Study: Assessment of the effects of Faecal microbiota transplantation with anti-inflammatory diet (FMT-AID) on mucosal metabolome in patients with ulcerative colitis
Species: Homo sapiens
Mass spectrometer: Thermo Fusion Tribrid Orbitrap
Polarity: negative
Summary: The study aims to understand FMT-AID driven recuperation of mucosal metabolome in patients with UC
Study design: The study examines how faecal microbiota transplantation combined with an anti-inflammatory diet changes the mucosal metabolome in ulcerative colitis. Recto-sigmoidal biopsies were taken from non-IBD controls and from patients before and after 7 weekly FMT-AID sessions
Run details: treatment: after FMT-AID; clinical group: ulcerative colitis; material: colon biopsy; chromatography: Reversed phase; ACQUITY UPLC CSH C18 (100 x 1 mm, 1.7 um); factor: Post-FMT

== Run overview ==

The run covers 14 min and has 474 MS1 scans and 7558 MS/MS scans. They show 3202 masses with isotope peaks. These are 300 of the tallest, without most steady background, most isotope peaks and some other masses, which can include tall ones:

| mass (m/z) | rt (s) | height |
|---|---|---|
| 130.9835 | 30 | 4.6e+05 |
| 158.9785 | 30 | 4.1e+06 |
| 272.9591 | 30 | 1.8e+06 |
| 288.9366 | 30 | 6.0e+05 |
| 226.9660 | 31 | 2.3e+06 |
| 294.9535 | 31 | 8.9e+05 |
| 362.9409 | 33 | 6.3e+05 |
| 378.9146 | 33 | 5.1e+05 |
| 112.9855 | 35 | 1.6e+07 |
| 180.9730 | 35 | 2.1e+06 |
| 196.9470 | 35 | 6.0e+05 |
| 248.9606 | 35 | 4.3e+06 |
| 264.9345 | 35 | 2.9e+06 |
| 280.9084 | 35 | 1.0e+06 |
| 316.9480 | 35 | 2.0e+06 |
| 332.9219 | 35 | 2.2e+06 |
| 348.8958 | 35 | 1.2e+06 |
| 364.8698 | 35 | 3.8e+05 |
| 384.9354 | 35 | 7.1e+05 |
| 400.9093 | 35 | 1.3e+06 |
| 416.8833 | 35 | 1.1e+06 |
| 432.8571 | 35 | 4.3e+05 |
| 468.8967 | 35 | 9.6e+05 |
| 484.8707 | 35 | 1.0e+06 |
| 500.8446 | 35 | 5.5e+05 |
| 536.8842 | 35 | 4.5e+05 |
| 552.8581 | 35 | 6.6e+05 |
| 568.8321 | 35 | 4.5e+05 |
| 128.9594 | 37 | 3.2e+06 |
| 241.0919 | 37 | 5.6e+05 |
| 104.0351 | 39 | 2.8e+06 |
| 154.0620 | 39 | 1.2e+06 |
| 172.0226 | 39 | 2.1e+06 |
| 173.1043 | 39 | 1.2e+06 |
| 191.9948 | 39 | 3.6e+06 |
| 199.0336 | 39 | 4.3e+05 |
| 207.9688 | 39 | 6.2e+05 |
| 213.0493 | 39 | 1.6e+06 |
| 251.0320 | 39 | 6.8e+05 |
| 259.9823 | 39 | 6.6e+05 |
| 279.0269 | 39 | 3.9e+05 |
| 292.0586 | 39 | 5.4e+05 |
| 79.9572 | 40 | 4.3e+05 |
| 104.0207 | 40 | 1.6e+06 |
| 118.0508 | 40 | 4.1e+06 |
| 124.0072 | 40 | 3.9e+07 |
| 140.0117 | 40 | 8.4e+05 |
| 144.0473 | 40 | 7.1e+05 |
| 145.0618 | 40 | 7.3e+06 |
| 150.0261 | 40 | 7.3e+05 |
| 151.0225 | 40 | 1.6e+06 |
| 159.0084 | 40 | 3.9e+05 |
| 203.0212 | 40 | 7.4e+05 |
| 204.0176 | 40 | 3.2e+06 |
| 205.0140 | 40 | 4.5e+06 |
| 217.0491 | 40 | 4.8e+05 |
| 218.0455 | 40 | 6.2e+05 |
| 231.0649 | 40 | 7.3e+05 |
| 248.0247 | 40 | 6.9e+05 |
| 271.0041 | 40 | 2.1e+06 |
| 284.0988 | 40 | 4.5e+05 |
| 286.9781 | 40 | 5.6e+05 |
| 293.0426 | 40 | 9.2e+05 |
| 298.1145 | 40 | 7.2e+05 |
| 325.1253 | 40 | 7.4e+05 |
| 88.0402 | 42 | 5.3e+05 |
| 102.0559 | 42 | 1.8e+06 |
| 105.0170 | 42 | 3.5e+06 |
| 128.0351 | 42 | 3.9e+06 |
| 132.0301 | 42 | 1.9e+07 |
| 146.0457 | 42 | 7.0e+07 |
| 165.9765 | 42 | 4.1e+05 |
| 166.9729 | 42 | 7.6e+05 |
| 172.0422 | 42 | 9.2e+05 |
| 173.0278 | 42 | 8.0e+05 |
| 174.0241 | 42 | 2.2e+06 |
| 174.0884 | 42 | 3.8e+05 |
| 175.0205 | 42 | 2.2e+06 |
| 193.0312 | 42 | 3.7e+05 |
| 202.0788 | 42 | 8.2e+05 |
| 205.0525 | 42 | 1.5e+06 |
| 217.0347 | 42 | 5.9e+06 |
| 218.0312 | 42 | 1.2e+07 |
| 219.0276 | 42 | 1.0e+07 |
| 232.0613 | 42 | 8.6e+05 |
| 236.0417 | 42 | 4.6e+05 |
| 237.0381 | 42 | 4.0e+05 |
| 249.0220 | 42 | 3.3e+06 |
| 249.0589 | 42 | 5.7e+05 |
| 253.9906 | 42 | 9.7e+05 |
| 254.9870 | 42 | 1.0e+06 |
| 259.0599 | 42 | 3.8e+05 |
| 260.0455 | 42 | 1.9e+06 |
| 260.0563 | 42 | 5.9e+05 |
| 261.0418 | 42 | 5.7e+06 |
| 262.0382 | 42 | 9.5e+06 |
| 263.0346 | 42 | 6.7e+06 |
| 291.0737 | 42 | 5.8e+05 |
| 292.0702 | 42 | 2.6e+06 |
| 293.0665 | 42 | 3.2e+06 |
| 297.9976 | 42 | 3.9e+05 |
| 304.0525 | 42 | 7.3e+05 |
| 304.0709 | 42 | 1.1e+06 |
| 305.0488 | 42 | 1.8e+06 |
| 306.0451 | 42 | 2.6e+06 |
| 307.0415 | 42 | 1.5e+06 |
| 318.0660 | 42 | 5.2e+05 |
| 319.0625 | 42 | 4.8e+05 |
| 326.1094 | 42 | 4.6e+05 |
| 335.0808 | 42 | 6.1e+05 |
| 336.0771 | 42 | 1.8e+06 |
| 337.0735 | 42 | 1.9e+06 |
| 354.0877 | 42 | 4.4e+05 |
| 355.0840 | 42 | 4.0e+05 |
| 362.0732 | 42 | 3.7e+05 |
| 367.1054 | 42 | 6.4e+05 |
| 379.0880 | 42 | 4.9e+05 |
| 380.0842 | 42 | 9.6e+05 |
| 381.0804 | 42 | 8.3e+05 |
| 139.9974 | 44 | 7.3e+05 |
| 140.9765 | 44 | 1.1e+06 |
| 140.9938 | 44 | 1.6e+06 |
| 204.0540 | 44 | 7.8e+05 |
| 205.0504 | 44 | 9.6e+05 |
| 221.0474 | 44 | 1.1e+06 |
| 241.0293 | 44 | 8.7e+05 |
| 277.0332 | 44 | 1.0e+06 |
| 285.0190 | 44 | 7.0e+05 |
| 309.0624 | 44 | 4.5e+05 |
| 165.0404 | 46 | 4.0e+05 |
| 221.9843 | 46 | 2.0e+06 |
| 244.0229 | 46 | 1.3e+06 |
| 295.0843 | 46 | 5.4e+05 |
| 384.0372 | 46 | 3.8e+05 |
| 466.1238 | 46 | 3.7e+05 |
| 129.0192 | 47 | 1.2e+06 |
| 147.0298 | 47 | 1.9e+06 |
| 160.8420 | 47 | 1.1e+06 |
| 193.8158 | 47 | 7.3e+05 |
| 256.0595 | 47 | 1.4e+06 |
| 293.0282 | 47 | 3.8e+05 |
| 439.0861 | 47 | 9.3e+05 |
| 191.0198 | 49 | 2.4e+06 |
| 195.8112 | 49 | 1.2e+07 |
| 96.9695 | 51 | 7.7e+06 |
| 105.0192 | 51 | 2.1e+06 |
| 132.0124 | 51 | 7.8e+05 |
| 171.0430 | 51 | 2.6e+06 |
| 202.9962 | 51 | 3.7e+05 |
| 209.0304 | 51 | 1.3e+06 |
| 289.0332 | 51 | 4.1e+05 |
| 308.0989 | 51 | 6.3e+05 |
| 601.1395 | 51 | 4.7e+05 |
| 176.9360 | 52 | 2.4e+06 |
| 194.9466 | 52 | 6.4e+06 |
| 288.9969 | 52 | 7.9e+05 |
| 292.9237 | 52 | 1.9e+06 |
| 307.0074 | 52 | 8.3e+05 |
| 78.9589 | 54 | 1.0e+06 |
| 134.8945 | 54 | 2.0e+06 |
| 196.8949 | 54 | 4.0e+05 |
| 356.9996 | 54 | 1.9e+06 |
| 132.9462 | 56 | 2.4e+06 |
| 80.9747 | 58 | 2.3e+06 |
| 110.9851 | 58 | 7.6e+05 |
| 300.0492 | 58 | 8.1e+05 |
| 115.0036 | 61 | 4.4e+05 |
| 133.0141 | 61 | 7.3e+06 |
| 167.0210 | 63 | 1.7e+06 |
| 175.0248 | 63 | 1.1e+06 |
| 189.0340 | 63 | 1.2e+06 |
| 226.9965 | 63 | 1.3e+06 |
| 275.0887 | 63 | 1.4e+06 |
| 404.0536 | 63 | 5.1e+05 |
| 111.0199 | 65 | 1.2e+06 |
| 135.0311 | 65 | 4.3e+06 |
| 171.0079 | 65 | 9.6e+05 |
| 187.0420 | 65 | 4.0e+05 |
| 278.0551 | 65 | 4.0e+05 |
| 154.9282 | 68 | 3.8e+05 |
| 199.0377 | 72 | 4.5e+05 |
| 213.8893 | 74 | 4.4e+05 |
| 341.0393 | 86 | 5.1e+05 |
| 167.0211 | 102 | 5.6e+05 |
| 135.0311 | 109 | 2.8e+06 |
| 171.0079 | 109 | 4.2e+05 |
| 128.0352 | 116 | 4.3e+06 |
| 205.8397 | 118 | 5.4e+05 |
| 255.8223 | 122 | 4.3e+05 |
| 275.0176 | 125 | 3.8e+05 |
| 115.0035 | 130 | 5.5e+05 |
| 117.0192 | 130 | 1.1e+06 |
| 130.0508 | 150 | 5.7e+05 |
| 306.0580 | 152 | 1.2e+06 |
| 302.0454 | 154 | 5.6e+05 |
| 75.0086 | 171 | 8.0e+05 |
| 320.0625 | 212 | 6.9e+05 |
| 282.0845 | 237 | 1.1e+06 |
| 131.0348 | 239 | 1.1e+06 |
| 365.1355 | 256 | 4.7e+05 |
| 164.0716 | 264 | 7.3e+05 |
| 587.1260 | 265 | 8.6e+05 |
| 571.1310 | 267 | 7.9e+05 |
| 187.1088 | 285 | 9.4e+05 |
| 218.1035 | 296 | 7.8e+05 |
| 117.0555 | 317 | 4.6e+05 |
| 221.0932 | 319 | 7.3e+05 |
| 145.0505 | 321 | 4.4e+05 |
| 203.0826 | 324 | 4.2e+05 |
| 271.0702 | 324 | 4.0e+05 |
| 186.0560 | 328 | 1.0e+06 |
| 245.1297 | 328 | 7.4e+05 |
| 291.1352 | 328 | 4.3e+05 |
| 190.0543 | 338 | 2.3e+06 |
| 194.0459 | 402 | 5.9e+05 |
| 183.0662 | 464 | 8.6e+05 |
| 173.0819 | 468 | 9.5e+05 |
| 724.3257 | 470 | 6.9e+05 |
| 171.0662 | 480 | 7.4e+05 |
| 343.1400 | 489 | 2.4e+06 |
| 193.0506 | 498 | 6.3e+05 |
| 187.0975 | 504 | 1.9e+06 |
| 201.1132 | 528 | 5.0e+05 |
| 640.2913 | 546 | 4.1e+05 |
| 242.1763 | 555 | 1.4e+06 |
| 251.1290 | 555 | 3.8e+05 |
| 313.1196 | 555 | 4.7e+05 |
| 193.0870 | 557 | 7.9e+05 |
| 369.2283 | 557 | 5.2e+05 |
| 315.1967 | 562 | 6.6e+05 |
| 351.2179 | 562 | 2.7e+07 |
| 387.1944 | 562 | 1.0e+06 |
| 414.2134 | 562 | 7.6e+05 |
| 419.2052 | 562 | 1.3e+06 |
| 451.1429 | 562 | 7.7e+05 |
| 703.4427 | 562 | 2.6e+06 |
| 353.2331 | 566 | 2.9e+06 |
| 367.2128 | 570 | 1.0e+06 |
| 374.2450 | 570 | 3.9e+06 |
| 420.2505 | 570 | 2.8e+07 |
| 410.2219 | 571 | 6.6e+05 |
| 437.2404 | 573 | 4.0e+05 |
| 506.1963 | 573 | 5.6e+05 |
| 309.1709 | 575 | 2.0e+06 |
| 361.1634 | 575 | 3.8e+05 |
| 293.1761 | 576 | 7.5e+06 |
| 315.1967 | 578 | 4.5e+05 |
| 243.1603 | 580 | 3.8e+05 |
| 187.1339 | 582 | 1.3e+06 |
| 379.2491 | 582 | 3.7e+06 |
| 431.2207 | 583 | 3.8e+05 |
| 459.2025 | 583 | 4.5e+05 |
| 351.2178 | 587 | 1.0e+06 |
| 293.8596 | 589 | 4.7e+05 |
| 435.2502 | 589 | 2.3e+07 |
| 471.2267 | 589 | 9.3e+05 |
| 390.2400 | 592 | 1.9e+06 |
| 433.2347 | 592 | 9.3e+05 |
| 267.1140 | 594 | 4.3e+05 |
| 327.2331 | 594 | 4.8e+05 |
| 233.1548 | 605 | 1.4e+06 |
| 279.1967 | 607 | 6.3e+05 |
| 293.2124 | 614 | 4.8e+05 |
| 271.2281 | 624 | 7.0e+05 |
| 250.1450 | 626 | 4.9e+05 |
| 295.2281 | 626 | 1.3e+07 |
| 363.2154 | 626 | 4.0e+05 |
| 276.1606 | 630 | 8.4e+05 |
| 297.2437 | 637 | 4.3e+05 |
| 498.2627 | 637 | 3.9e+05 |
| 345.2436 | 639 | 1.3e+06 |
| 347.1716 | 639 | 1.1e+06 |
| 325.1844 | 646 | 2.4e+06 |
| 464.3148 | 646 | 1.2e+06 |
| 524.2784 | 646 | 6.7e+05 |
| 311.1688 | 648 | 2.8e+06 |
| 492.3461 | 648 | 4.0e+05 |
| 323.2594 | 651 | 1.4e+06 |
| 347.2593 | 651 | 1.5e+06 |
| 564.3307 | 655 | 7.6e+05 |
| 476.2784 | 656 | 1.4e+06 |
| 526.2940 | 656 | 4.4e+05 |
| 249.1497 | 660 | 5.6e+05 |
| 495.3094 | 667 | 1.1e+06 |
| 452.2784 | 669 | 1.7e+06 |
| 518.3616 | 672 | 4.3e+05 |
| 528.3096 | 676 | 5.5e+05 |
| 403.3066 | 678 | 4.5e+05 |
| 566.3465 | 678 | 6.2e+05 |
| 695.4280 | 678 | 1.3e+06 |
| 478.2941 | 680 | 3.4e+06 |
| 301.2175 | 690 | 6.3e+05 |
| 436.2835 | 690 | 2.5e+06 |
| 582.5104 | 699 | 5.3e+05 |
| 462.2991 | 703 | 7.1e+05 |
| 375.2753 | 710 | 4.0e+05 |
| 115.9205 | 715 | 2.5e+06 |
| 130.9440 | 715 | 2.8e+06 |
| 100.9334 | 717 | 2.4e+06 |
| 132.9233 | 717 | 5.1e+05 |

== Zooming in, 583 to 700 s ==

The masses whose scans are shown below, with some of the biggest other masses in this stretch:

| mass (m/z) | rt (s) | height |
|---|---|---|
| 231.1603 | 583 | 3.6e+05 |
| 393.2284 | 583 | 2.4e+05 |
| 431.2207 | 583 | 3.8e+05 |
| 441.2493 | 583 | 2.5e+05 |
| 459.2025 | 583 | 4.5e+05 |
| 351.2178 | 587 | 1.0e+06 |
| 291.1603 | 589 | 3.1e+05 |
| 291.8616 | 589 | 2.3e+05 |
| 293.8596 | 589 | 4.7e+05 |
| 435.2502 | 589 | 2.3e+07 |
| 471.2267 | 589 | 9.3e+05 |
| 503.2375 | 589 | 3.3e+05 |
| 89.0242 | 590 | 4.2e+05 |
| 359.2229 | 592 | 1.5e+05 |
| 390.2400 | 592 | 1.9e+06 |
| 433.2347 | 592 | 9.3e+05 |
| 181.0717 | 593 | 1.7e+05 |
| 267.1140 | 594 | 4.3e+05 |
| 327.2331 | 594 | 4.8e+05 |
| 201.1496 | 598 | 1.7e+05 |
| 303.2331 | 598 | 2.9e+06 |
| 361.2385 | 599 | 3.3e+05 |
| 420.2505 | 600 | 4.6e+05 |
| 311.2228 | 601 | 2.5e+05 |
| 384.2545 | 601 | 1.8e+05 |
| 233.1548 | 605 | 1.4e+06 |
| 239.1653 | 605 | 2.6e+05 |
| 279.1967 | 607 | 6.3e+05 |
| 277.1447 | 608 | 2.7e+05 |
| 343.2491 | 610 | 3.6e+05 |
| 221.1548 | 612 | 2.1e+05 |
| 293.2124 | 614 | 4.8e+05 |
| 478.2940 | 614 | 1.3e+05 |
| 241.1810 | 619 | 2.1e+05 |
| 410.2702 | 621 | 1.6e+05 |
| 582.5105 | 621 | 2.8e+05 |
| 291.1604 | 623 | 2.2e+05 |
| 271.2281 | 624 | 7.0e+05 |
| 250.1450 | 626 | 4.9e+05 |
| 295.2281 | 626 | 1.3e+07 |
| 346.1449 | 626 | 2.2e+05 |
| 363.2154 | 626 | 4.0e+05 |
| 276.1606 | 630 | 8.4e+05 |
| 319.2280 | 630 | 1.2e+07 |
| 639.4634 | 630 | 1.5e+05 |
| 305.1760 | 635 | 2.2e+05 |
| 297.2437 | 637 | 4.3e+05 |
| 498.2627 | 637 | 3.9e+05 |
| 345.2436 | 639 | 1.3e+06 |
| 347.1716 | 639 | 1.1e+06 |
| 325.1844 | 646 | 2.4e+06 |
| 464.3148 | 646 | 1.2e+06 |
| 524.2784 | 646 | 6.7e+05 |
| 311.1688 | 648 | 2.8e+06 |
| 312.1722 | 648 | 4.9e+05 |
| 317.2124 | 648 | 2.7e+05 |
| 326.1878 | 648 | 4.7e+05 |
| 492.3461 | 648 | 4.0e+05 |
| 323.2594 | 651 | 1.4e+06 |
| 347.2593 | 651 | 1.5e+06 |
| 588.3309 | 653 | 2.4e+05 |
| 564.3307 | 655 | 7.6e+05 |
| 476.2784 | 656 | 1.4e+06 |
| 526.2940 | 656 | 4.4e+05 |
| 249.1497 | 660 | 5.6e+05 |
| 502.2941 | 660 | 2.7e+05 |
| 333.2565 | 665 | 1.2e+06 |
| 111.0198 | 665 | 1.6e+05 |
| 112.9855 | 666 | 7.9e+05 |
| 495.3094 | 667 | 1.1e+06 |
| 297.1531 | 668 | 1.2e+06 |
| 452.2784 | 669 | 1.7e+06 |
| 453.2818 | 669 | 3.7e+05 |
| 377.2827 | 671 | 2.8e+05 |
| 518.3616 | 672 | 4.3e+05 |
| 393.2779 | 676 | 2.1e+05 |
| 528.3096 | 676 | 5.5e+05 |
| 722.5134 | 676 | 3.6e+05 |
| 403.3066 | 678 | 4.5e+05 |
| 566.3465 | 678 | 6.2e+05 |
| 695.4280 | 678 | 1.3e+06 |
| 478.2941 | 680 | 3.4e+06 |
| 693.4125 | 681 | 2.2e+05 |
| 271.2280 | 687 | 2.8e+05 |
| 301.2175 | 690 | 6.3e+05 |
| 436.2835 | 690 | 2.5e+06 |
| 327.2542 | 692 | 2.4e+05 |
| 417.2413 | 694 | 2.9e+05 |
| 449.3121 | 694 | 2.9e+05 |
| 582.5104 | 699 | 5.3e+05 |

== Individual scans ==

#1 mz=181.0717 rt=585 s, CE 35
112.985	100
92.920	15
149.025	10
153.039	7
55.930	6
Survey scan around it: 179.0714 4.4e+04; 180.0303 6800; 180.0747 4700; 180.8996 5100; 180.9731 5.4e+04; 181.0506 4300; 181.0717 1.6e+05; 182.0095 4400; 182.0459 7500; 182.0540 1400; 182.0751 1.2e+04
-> Tentative composition C6H13O6-. Some main peaks are unassigned, so the spectrum may be mixed.

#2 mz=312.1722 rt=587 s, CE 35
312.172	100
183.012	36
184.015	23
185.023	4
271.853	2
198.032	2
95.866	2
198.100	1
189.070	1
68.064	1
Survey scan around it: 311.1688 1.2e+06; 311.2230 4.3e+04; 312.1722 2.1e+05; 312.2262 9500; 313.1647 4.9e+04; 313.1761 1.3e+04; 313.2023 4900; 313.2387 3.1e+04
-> Likely formula C17H28O3S ([M-H]-, ion C17H27O3S-). Likely class: Benzene and substituted derivatives. What was isolated is the M+1 isotope of that ion.

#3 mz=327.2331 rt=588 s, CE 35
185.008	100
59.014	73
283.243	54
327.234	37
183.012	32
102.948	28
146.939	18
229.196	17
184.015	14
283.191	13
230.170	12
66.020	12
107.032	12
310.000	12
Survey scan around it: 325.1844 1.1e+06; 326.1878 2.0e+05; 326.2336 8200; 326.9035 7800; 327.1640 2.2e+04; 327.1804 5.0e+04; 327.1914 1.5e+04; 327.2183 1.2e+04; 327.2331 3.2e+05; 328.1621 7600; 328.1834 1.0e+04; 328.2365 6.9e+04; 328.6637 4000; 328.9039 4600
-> Composition C22H31O2-; not identified further.

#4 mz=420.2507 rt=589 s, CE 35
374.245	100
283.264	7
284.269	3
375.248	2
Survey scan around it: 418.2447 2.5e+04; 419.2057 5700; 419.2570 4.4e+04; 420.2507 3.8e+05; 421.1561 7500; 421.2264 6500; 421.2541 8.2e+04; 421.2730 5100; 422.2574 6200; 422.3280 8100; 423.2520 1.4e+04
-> Tentative composition C22H34N3O5-.
Annotated peaks:
- 374.245 C21H32N3O3- loss of CH2O2

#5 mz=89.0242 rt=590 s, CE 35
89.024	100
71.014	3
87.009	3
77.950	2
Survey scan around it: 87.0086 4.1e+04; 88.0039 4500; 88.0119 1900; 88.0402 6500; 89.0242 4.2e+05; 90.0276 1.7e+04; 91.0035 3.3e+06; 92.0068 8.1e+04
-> Tentative composition C3H5O3-.

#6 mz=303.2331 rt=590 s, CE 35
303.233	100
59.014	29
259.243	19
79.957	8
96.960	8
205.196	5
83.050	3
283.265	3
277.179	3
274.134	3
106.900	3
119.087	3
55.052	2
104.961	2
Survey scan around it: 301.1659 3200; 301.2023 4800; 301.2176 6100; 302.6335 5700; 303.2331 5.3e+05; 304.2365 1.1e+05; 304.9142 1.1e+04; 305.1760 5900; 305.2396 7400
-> Likely formula C20H32O2 ([M-H]-, ion C20H31O2-). Likely class: Fatty Acyls. This scan alone may not settle the call.
Annotated peaks:
- 59.014 C2H3O2-
- 83.050 C5H7O-
- 119.087 C9H11-
- 205.196 C15H25- loss of C5H6O2
- 259.243 C19H31- loss of CO2
- 303.233 C20H31O2- (precursor)

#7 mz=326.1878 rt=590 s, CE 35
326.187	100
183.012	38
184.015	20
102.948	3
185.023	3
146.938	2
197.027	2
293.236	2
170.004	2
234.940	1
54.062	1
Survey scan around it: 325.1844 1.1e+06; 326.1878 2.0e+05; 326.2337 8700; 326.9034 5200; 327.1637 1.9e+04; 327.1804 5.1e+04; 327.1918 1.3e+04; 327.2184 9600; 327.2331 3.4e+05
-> Likely formula C18H30O3S ([M-H]-, ion C18H29O3S-). Likely class: Benzene and substituted derivatives. What was isolated is the M+1 isotope of that ion.

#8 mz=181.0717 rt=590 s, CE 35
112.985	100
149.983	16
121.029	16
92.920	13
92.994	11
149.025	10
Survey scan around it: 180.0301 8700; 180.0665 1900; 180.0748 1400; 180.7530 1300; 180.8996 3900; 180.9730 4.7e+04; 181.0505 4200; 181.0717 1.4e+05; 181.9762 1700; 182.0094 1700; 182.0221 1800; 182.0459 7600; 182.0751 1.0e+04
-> Tentative composition C6H13O6-. This scan alone may not settle the call. Some main peaks are unassigned, so the spectrum may be mixed.

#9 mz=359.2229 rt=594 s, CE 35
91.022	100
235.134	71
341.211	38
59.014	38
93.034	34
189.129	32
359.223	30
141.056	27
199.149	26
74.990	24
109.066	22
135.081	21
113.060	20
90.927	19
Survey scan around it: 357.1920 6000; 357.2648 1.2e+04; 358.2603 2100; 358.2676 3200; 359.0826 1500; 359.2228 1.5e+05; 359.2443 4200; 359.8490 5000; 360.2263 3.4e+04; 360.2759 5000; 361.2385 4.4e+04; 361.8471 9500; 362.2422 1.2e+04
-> Tentative composition C22H31O4-.
Annotated peaks:
- 59.014 C2H3O2-
- 93.034 C6H5O-
- 109.066 C7H9O-
- 113.060 C6H9O2-
- 135.081 C9H11O-
- 141.056 C7H9O3-
- 189.129 C13H17O-
- 199.149 C15H19-
- 235.134 C14H19O3-
- 341.211 C22H29O3- loss of H2O
- 359.223 C22H31O4- (precursor)

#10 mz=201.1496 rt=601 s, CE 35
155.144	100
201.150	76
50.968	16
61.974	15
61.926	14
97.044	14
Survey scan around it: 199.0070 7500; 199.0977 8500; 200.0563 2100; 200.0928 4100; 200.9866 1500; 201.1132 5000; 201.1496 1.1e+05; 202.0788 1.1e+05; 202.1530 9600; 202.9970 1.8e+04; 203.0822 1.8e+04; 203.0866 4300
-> Composition C11H21O3-; not identified further.
Annotated peaks:
- 155.144 C10H19O- loss of CH2O2
- 201.150 C11H21O3- (precursor)

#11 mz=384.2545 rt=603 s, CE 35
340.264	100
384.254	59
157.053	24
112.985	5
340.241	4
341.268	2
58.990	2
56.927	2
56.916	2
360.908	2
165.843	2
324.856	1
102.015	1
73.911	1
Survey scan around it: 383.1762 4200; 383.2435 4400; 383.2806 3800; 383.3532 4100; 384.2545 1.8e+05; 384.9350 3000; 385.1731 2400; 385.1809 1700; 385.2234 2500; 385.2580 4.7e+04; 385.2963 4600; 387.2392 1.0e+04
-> Likely formula C24H35NO3 ([M-H]-, ion C24H34NO3-).
Annotated peaks:
- 157.053 C10H7NO-•
- 340.264 C23H34NO- loss of CO2
- 384.254 C24H34NO3- (precursor)

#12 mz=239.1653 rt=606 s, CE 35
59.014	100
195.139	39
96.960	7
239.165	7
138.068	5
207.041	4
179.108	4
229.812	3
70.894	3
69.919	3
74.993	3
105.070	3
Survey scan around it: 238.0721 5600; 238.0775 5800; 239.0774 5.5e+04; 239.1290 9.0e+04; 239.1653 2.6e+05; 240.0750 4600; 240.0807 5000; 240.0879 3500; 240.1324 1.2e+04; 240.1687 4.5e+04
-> Likely formula C14H24O3 ([M-H]-, ion C14H23O3-).
Annotated peaks:
- 59.014 C2H3O2-
- 195.139 C12H19O2- loss of C2H4O
- 239.165 C14H23O3- (precursor)

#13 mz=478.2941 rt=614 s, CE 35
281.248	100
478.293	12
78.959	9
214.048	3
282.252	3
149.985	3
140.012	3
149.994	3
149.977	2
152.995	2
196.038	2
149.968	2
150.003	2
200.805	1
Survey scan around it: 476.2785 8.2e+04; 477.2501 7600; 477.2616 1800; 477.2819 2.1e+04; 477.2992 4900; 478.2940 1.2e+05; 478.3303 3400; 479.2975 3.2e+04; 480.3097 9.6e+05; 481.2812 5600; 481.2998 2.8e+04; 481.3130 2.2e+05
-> lysophosphatidylethanolamine; LPE 18:1; C23H46NO7P; [M-H]-.
Annotated peaks:
- 78.959 O3P-
- 281.248 C18H33O2-
- 478.293 C23H45NO7P- (precursor)

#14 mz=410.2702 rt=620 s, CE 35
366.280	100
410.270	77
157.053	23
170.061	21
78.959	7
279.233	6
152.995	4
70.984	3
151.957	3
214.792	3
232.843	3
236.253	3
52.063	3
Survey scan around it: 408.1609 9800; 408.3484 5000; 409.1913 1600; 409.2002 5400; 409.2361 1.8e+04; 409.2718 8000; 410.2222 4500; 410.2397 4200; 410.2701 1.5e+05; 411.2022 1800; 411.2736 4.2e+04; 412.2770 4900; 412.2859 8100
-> Likely formula C26H37NO3 ([M-H]-, ion C26H36NO3-).
Annotated peaks:
- 157.053 C10H7NO-•
- 170.061 C11H8NO-
- 279.233 C18H31O2-
- 366.280 C25H36NO- loss of CO2
- 410.270 C26H36NO3- (precursor)

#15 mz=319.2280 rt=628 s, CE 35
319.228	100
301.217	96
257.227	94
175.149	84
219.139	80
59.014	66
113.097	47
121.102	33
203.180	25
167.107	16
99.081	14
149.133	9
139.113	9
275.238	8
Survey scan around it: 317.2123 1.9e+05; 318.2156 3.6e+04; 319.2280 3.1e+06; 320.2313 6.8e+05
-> [M-H]- of FA 20:4;O, C20H32O3; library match, given at the level the spectrum supports. Compound class: fatty acid.
Annotated peaks:
- 59.014 C2H3O2-
- 99.081 C6H11O-
- 113.097 C7H13O-
- 121.102 C9H13-
- 139.113 C9H15O-
- 149.133 C11H17-
- 167.107 C10H15O2-
- 175.149 C13H19-
- 203.180 C15H23-
- 219.139 C14H19O2-
- 257.227 C19H29- loss of CH2O3
- 275.238 C19H31O- loss of CO2
- 301.217 C20H29O2- loss of H2O
- 319.228 C20H31O3- (precursor)

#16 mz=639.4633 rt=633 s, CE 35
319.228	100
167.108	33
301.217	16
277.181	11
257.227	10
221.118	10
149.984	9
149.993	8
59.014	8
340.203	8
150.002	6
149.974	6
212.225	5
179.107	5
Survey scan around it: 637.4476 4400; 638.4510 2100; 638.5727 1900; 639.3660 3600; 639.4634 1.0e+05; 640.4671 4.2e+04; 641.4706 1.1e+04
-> Comes out with scan 15, and the two masses fit one molecule, C20H32O3, as [M-H]- there and [2M-H]- here. The ion is then C40H63O6-.
Annotated peaks:
- 59.014 C2H3O2-
- 167.108 C10H15O2-
- 179.107 C11H15O2-
- 221.118 C13H17O3-
- 257.227 C19H29-
- 277.181 C17H25O3-
- 301.217 C20H29O2-
- 319.228 C20H31O3-

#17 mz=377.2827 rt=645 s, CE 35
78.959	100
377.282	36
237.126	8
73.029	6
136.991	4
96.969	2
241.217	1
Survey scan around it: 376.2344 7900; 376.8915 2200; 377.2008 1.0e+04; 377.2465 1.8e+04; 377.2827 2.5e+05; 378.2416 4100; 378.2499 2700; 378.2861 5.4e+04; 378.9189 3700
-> Likely formula C20H43O4P ([M-H]-, ion C20H42O4P-). Likely class: Organic phosphoric acids and derivatives.
Candidates for C20H43O4P [M-H]-, with the chance of each:
- didecyl hydrogen phosphate, CCCCCCCCCCOP(=O)(O)OCCCCCCCCCC: 0.29
- bis(3,7-dimethyloctyl) hydrogen phosphate, CC(C)CCCC(C)CCOP(=O)(O)OCCC(C)CCCC(C)C: 0.07
- bis(8-methylnonyl) hydrogen phosphate, CC(C)CCCCCCCOP(=O)(O)OCCCCCCCC(C)C: 0.05
- didecan-5-yl hydrogen phosphate, CCCCCC(CCCC)OP(=O)(O)OC(CCCC)CCCCC: 0.03
- none of these: 0.56
Annotated peaks:
- 78.959 O3P-
- 237.126 C10H22O4P-
- 377.282 C20H42O4P- (precursor)

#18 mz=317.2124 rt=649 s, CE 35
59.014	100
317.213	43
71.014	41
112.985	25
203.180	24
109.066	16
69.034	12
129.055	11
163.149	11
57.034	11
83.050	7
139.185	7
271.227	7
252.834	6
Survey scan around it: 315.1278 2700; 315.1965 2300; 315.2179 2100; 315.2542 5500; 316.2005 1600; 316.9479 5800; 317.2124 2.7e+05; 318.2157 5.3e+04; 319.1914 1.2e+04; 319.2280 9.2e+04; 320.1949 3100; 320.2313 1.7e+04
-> Likely formula C20H30O3 ([M-H]-, ion C20H29O3-). Likely class: Fatty Acyls.
Annotated peaks:
- 57.034 C3H5O-
- 59.014 C2H3O2-
- 69.034 C4H5O-
- 71.014 C3H3O2-
- 83.050 C5H7O-
- 109.066 C7H9O-
- 129.055 C6H9O3-
- 163.149 C12H19-
- 203.180 C15H23-
- 317.213 C20H29O3- (precursor)

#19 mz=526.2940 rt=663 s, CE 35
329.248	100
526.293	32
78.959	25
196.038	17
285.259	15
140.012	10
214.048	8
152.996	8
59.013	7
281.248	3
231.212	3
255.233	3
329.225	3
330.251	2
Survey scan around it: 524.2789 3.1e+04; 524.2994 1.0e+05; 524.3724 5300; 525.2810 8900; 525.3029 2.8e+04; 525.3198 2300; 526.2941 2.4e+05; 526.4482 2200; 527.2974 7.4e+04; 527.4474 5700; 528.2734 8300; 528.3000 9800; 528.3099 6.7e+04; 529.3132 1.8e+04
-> LPE 22:5, C27H46NO7P, [M-H]-; lysophosphatidylethanolamine by its class-specific fragments.
Annotated peaks:
- 59.013 C2H3O2-
- 78.959 O3P-
- 140.012 C2H7NO4P-
- 152.996 C3H6O5P-
- 196.038 C5H11NO5P-
- 214.048 C5H13NO6P-
- 285.259 C21H33-
- 329.248 C22H33O2-
- 526.293 C27H45NO7P- (precursor)

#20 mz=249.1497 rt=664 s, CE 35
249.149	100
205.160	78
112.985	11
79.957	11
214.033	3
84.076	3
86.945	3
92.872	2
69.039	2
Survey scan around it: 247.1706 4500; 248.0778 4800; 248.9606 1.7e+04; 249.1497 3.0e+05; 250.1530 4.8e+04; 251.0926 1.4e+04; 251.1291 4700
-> Likely formula C15H22O3 ([M-H]-, ion C15H21O3-).
Candidates for C15H22O3 [M-H]-, with the chance of each:
- 3,5-Di-Tert-Butyl-4-Hydroxybenzoic Acid, CC(C)(C)c1cc(C(=O)O)cc(C(C)(C)C)c1O: 0.24
- 3,5-ditert-butyl-2-hydroxybenzoic acid, CC(C)(C)c1cc(C(=O)O)c(O)c(C(C)(C)C)c1: 0.06
- none of these: 0.70
Annotated peaks:
- 205.160 C14H21O- loss of CO2
- 249.149 C15H21O3- (precursor)

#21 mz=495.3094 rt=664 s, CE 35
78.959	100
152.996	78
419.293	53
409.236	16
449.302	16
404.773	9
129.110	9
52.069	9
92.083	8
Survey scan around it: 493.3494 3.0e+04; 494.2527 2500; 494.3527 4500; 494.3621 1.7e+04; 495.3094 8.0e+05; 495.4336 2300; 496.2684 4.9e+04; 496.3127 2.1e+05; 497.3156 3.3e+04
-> Tentative composition C24H48O8P-.
Annotated peaks:
- 78.959 O3P-
- 152.996 C3H6O5P-
- 409.236 C19H38O7P- loss of C5H10O
- 419.293 C22H44O5P- loss of C2H4O3
- 449.302 C23H46O6P- loss of CH2O2

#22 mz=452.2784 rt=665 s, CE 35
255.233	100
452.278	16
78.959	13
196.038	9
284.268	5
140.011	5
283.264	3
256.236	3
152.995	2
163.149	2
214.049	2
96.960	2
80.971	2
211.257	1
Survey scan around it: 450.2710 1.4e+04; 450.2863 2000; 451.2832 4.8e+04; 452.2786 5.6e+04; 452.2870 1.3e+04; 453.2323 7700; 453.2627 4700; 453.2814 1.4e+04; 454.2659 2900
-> LPE 16:0, C21H44NO7P, [M-H]-; lysophosphatidylethanolamine by its class-specific fragments.
Annotated peaks:
- 78.959 O3P-
- 140.011 C2H7NO4P-
- 196.038 C5H11NO5P-
- 255.233 C16H31O2-
- 452.278 C21H43NO7P- (precursor)

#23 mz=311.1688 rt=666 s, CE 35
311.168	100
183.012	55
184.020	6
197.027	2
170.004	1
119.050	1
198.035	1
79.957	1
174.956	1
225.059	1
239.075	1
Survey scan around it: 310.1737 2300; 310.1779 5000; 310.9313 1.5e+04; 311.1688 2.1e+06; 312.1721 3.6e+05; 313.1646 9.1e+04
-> Likely formula C17H28O3S ([M-H]-, ion C17H27O3S-). Likely class: Benzene and substituted derivatives.
Candidates for C17H28O3S [M-H]-, with the chance of each:
- 4-undecan-3-ylbenzenesulfonic acid, CCCCCCCCC(CC)c1ccc(S(=O)(=O)O)cc1: 0.13
- 4-undecan-6-ylbenzenesulfonic acid, CCCCCC(CCCCC)c1ccc(S(=O)(=O)O)cc1: 0.11
- C11-LAS, CCCCCCC(CCCC)c1ccc(S(=O)(=O)O)cc1: 0.07
- 4-undecan-2-ylbenzenesulfonic acid, CCCCCCCCCC(C)c1ccc(S(=O)(=O)O)cc1: 0.07
- none of these: 0.62
Annotated peaks:
- 183.012 C8H7O3S-
- 184.020 C8H8O3S-•
- 197.027 C9H9O3S-
- 311.168 C17H27O3S- (precursor)

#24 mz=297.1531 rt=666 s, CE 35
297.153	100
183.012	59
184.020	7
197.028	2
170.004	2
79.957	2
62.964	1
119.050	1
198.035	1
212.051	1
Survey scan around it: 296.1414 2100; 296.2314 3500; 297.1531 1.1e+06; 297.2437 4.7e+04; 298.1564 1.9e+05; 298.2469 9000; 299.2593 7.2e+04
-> Likely formula C16H26O3S ([M-H]-, ion C16H25O3S-). Likely class: Benzene and substituted derivatives.
Candidates for C16H26O3S [M-H]-, with the chance of each:
- 4-decan-3-ylbenzenesulfonic acid, CCCCCCCC(CC)c1ccc(S(=O)(=O)O)cc1: 0.19
- 4-decan-2-ylbenzenesulfonic acid, CCCCCCCCC(C)c1ccc(S(=O)(=O)O)cc1: 0.07
- 4-decylbenzenesulfonic acid, CCCCCCCCCCc1ccc(S(=O)(=O)O)cc1: 0.05
- 4-decan-5-ylbenzenesulfonic acid, CCCCCC(CCCC)c1ccc(S(=O)(=O)O)cc1: 0.04
- C10-LAS, CCCCCCC(CCC)c1ccc(S(=O)(=O)O)cc1: 0.04
- none of these: 0.61
Annotated peaks:
- 183.012 C8H7O3S-
- 184.020 C8H8O3S-•
- 297.153 C16H25O3S- (precursor)

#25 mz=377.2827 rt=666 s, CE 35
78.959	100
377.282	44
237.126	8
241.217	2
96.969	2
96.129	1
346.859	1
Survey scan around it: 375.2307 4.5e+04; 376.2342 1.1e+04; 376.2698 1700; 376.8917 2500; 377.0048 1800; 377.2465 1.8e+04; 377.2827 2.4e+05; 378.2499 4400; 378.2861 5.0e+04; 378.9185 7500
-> Likely formula C20H43O4P ([M-H]-, ion C20H42O4P-). Likely class: Organic phosphoric acids and derivatives.
Candidates for C20H43O4P [M-H]-, with the chance of each:
- didecyl hydrogen phosphate, CCCCCCCCCCOP(=O)(O)OCCCCCCCCCC: 0.29
- bis(3,7-dimethyloctyl) hydrogen phosphate, CC(C)CCCC(C)CCOP(=O)(O)OCCC(C)CCCC(C)C: 0.07
- bis(8-methylnonyl) hydrogen phosphate, CC(C)CCCCCCCOP(=O)(O)OCCCCCCCC(C)C: 0.05
- didecan-5-yl hydrogen phosphate, CCCCCC(CCCC)OP(=O)(O)OC(CCCC)CCCCC: 0.03
- none of these: 0.56
Annotated peaks:
- 78.959 O3P-
- 237.126 C10H22O4P-
- 377.282 C20H42O4P- (precursor)

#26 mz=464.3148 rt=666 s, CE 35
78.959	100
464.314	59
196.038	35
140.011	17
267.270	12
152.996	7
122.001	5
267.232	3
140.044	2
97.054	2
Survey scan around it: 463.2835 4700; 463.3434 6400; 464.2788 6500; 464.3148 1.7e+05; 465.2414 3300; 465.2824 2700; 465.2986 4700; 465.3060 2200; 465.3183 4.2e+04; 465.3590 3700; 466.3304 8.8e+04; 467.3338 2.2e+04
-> Composition C23H47NO6P-; not identified further. Likely class: Glycerophospholipids. May be an in-source fragment.
Annotated peaks:
- 78.959 O3P-
- 122.001 C2H5NO3P-
- 140.011 C2H7NO4P-
- 152.996 C3H6O5P-
- 196.038 C5H11NO5P-
- 267.270 C18H35O-
- 464.314 C23H47NO6P- (precursor)

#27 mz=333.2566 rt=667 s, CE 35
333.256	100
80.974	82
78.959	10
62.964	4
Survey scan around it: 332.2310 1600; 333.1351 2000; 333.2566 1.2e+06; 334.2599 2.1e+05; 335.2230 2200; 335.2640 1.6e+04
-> Likely formula C18H39O3P ([M-H]-, ion C18H38O3P-).
Candidates for C18H39O3P [M-H]-, with the chance of each:
- CCCCCCCCCCCCCCCCCCO[PH](=O)O: 0.29
- octadecan-3-yl dihydrogen phosphite, CCCCCCCCCCCCCCCC(CC)OP(O)O: 0.03
- CC(C)CCCCCCCCCCCCCCCOP(O)O (in silico): 0.03
- none of these: 0.65
Annotated peaks:
- 78.959 O3P-
- 80.974 H2O3P-
- 333.256 C18H38O3P- (precursor)

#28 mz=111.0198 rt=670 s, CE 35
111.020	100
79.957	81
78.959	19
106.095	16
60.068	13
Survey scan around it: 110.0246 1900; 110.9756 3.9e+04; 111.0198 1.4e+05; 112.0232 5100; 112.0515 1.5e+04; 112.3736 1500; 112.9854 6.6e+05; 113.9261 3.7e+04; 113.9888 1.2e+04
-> Reads as inorganic or metal-containing ion.

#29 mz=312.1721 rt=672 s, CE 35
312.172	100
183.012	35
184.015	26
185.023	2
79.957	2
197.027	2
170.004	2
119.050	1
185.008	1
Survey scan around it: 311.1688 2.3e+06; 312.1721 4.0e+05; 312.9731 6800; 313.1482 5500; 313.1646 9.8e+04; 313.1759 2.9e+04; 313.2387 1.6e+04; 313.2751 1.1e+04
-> Likely formula C17H28O3S ([M-H]-, ion C17H27O3S-). Likely class: Benzene and substituted derivatives. What was isolated is the M+1 isotope of that ion.

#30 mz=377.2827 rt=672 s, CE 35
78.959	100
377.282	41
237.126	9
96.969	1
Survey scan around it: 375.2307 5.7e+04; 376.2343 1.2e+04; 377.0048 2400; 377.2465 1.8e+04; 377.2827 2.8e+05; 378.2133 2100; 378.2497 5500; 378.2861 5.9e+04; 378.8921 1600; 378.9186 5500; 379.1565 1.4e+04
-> Likely formula C20H43O4P ([M-H]-, ion C20H42O4P-). Likely class: Organic phosphoric acids and derivatives.
Candidates for C20H43O4P [M-H]-, with the chance of each:
- didecyl hydrogen phosphate, CCCCCCCCCCOP(=O)(O)OCCCCCCCCCC: 0.29
- bis(3,7-dimethyloctyl) hydrogen phosphate, CC(C)CCCC(C)CCOP(=O)(O)OCCC(C)CCCC(C)C: 0.07
- bis(8-methylnonyl) hydrogen phosphate, CC(C)CCCCCCCOP(=O)(O)OCCCCCCCC(C)C: 0.05
- didecan-5-yl hydrogen phosphate, CCCCCC(CCCC)OP(=O)(O)OC(CCCC)CCCCC: 0.03
- none of these: 0.56
Annotated peaks:
- 78.959 O3P-
- 237.126 C10H22O4P-
- 377.282 C20H42O4P- (precursor)

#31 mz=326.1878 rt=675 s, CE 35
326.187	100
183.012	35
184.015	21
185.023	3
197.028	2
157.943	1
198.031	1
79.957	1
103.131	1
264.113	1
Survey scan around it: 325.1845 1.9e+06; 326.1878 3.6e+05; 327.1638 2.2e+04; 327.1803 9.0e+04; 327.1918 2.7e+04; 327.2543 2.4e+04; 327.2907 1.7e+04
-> [M-H]- of C18H30O3S; a weak lead is 4-dodecan-6-ylbenzenesulfonic acid, CCCCCCC(CCCCC)c1ccc(S(=O)(=O)O)cc1 or something close to it. Likely class: Benzene and substituted derivatives. What was isolated is the M+1 isotope of that ion.

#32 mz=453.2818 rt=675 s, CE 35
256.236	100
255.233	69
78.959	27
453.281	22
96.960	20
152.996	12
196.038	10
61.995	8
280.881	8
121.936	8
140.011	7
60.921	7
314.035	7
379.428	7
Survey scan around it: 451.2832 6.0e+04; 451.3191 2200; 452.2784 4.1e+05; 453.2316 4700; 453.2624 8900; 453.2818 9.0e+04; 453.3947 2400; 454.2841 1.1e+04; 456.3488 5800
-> Composition C21H43NO7P-; not identified further. What was isolated is the M+1 isotope of that ion.

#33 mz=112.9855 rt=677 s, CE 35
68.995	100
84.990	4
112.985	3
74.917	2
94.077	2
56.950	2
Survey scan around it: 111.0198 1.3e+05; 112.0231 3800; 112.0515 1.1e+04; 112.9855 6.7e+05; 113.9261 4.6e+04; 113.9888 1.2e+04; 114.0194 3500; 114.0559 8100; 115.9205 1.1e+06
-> Likely formula C2HF3O2 ([M-H]-, ion C2F3O2-). Likely class: Carboxylic acids and derivatives. This scan alone may not settle the call.
Candidates for C2HF3O2 [M-H]-, with the chance of each:
- Trifluoroacetic acid, O=C(O)C(F)(F)F: 0.45
- 2,2-difluoro-2-hydroxyacetyl fluoride, O=C(F)C(O)(F)F: 0.18
- fluoro 2,2-difluoroacetate, O=C(OF)C(F)F: 0.03
- none of these: 0.34
Annotated peaks:
- 68.995 CF3- loss of CO2
- 112.985 C2F3O2- (precursor)

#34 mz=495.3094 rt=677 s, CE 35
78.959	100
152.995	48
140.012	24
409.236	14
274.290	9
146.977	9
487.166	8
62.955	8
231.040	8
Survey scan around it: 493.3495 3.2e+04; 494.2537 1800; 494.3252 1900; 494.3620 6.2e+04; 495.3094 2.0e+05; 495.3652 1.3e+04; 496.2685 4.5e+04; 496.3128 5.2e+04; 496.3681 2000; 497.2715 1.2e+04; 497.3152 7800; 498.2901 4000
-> Tentative composition C24H48O8P-. This scan alone may not settle the call.
Annotated peaks:
- 78.959 O3P-
- 140.012 C6H4O4-•
- 152.995 C3H6O5P-
- 409.236 C19H38O7P- loss of C5H10O

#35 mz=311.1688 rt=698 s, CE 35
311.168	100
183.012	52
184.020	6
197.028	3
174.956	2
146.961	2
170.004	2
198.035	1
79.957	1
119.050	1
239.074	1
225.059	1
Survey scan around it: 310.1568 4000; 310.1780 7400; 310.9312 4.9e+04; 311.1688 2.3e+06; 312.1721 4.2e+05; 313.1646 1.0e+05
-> Likely formula C17H28O3S ([M-H]-, ion C17H27O3S-). Likely class: Benzene and substituted derivatives.
Candidates for C17H28O3S [M-H]-, with the chance of each:
- 4-undecan-3-ylbenzenesulfonic acid, CCCCCCCCC(CC)c1ccc(S(=O)(=O)O)cc1: 0.13
- 4-undecan-6-ylbenzenesulfonic acid, CCCCCC(CCCCC)c1ccc(S(=O)(=O)O)cc1: 0.11
- C11-LAS, CCCCCCC(CCCC)c1ccc(S(=O)(=O)O)cc1: 0.07
- 4-undecan-2-ylbenzenesulfonic acid, CCCCCCCCCC(C)c1ccc(S(=O)(=O)O)cc1: 0.07
- none of these: 0.62
Annotated peaks:
- 183.012 C8H7O3S-
- 184.020 C8H8O3S-•
- 197.028 C9H9O3S-
- 311.168 C17H27O3S- (precursor)

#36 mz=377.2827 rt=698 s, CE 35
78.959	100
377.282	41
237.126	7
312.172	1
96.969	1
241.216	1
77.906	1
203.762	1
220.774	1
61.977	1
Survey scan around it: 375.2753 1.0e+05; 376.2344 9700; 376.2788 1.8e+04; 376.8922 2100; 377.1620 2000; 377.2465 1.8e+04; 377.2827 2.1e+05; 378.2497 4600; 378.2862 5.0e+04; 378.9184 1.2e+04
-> Likely formula C20H43O4P ([M-H]-, ion C20H42O4P-). Likely class: Organic phosphoric acids and derivatives.
Candidates for C20H43O4P [M-H]-, with the chance of each:
- didecyl hydrogen phosphate, CCCCCCCCCCOP(=O)(O)OCCCCCCCCCC: 0.29
- bis(3,7-dimethyloctyl) hydrogen phosphate, CC(C)CCCC(C)CCOP(=O)(O)OCCC(C)CCCC(C)C: 0.07
- bis(8-methylnonyl) hydrogen phosphate, CC(C)CCCCCCCOP(=O)(O)OCCCCCCCC(C)C: 0.05
- didecan-5-yl hydrogen phosphate, CCCCCC(CCCC)OP(=O)(O)OC(CCCC)CCCCC: 0.03
- none of these: 0.56
Annotated peaks:
- 78.959 O3P-
- 237.126 C10H22O4P-
- 377.282 C20H42O4P- (precursor)

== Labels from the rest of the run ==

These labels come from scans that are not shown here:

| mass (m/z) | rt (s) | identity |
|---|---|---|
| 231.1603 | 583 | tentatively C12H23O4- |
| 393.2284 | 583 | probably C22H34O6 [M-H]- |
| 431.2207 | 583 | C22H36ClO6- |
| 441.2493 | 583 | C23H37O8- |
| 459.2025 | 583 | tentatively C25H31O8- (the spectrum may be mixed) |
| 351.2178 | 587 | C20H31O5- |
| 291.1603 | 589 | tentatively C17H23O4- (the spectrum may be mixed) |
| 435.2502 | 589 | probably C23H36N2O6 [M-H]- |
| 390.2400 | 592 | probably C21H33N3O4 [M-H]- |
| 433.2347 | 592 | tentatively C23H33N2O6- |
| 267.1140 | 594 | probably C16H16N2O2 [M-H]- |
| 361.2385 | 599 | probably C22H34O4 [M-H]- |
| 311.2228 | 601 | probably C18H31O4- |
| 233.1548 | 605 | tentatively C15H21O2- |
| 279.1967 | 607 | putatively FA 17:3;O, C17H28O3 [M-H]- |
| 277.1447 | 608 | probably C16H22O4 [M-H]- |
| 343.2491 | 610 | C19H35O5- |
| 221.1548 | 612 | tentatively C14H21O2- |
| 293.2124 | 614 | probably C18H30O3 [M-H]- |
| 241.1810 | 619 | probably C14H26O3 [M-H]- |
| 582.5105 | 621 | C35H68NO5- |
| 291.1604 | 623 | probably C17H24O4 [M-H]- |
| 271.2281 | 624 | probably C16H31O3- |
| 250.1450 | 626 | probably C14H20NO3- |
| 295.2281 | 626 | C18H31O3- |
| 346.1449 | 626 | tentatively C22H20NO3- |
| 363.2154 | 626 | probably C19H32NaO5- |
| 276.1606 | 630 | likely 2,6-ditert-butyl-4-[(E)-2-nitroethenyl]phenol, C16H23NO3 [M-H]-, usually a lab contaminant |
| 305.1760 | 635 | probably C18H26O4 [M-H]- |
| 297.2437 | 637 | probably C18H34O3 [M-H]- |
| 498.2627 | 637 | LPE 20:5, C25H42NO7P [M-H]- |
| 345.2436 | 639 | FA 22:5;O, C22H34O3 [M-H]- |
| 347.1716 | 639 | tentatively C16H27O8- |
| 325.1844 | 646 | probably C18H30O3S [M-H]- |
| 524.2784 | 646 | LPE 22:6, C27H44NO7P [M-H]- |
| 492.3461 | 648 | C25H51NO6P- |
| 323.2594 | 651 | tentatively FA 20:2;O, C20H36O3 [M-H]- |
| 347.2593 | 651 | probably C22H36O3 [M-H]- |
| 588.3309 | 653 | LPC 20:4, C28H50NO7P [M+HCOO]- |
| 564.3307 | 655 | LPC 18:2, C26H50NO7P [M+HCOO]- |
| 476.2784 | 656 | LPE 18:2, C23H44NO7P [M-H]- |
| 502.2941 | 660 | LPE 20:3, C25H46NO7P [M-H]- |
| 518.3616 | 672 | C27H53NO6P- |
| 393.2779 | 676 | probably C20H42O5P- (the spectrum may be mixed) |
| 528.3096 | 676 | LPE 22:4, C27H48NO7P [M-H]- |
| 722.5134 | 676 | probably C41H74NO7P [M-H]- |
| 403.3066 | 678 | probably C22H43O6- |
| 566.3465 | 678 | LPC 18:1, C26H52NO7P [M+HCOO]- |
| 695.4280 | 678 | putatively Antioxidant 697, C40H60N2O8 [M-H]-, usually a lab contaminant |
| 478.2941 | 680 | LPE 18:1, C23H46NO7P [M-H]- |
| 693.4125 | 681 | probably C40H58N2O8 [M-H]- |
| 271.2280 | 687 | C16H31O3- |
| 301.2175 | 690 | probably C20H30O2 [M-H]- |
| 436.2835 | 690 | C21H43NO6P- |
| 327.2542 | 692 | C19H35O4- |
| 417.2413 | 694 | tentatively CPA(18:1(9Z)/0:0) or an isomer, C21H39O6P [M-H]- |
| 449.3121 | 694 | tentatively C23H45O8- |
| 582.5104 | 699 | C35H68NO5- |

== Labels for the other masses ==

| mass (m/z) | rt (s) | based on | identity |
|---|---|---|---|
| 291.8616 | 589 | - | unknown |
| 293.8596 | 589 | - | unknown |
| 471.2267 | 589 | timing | probably [M+Cl]- of the molecule that gives 435.2502 (C23H36N2O6) |
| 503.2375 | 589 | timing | probably [M-H+HCOONa]- of the molecule that gives 435.2502 (C23H36N2O6) |
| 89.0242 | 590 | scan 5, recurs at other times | tentatively C3H5O3- (perhaps background, or a peak's tail) |
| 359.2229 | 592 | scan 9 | tentatively C22H31O4- |
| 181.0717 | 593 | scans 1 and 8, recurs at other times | tentatively C6H13O6- (the spectrum may be mixed) (perhaps background, or a peak's tail) |
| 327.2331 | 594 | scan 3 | probably C22H31O2- |
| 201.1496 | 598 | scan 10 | C11H21O3- |
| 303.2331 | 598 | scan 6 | probably C20H32O2 [M-H]- |
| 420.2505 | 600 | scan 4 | tentatively C22H34N3O5- |
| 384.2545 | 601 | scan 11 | probably C24H35NO3 [M-H]- |
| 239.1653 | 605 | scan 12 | probably C14H24O3 [M-H]- |
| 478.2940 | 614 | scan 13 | LPE 18:1, C23H46NO7P [M-H]- |
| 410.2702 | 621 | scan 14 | probably C26H37NO3 [M-H]- |
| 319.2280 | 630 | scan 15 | putatively FA 20:4;O, C20H32O3 [M-H]- |
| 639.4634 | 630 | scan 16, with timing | probably [2M-H]- of the molecule that gives 319.2280 (putatively FA 20:4;O) |
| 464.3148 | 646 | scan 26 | C23H47NO6P- |
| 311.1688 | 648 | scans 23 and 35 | probably C17H28O3S [M-H]- |
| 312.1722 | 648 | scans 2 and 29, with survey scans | probably an isotope peak of 311.1688 |
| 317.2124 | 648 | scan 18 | probably C20H30O3 [M-H]- |
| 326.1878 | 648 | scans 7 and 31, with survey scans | probably an isotope peak of 325.1844 |
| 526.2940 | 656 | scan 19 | LPE 22:5, C27H46NO7P [M-H]- |
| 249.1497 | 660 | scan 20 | probably C15H22O3 [M-H]- |
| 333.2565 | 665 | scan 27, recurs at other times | probably C18H39O3P [M-H]- (perhaps background, or a peak's tail) |
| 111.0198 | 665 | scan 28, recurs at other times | probably an inorganic or metal-containing ion (perhaps background, or a peak's tail) |
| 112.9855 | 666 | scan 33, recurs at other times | probably C2HF3O2 [M-H]- (perhaps background, or a peak's tail) |
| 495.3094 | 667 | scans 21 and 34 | tentatively C24H48O8P- |
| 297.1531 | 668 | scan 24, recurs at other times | probably C16H26O3S [M-H]- (perhaps background, or a peak's tail) |
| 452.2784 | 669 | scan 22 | LPE 16:0, C21H44NO7P [M-H]- |
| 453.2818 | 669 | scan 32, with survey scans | probably an isotope peak of 452.2784 |
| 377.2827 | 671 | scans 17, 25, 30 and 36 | probably C20H43O4P [M-H]- |

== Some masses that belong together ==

- At 589 s, 3 masses probably come from one molecule, C23H36N2O6: 435.2502 [M-H]-, 471.2267 [M+Cl]- and 503.2375 [M-H+HCOONa]-.
- At 630 s, 2 masses probably come from one molecule, putatively FA 20:4;O (C20H32O3): 319.2280 [M-H]- and 639.4634 [2M-H]-.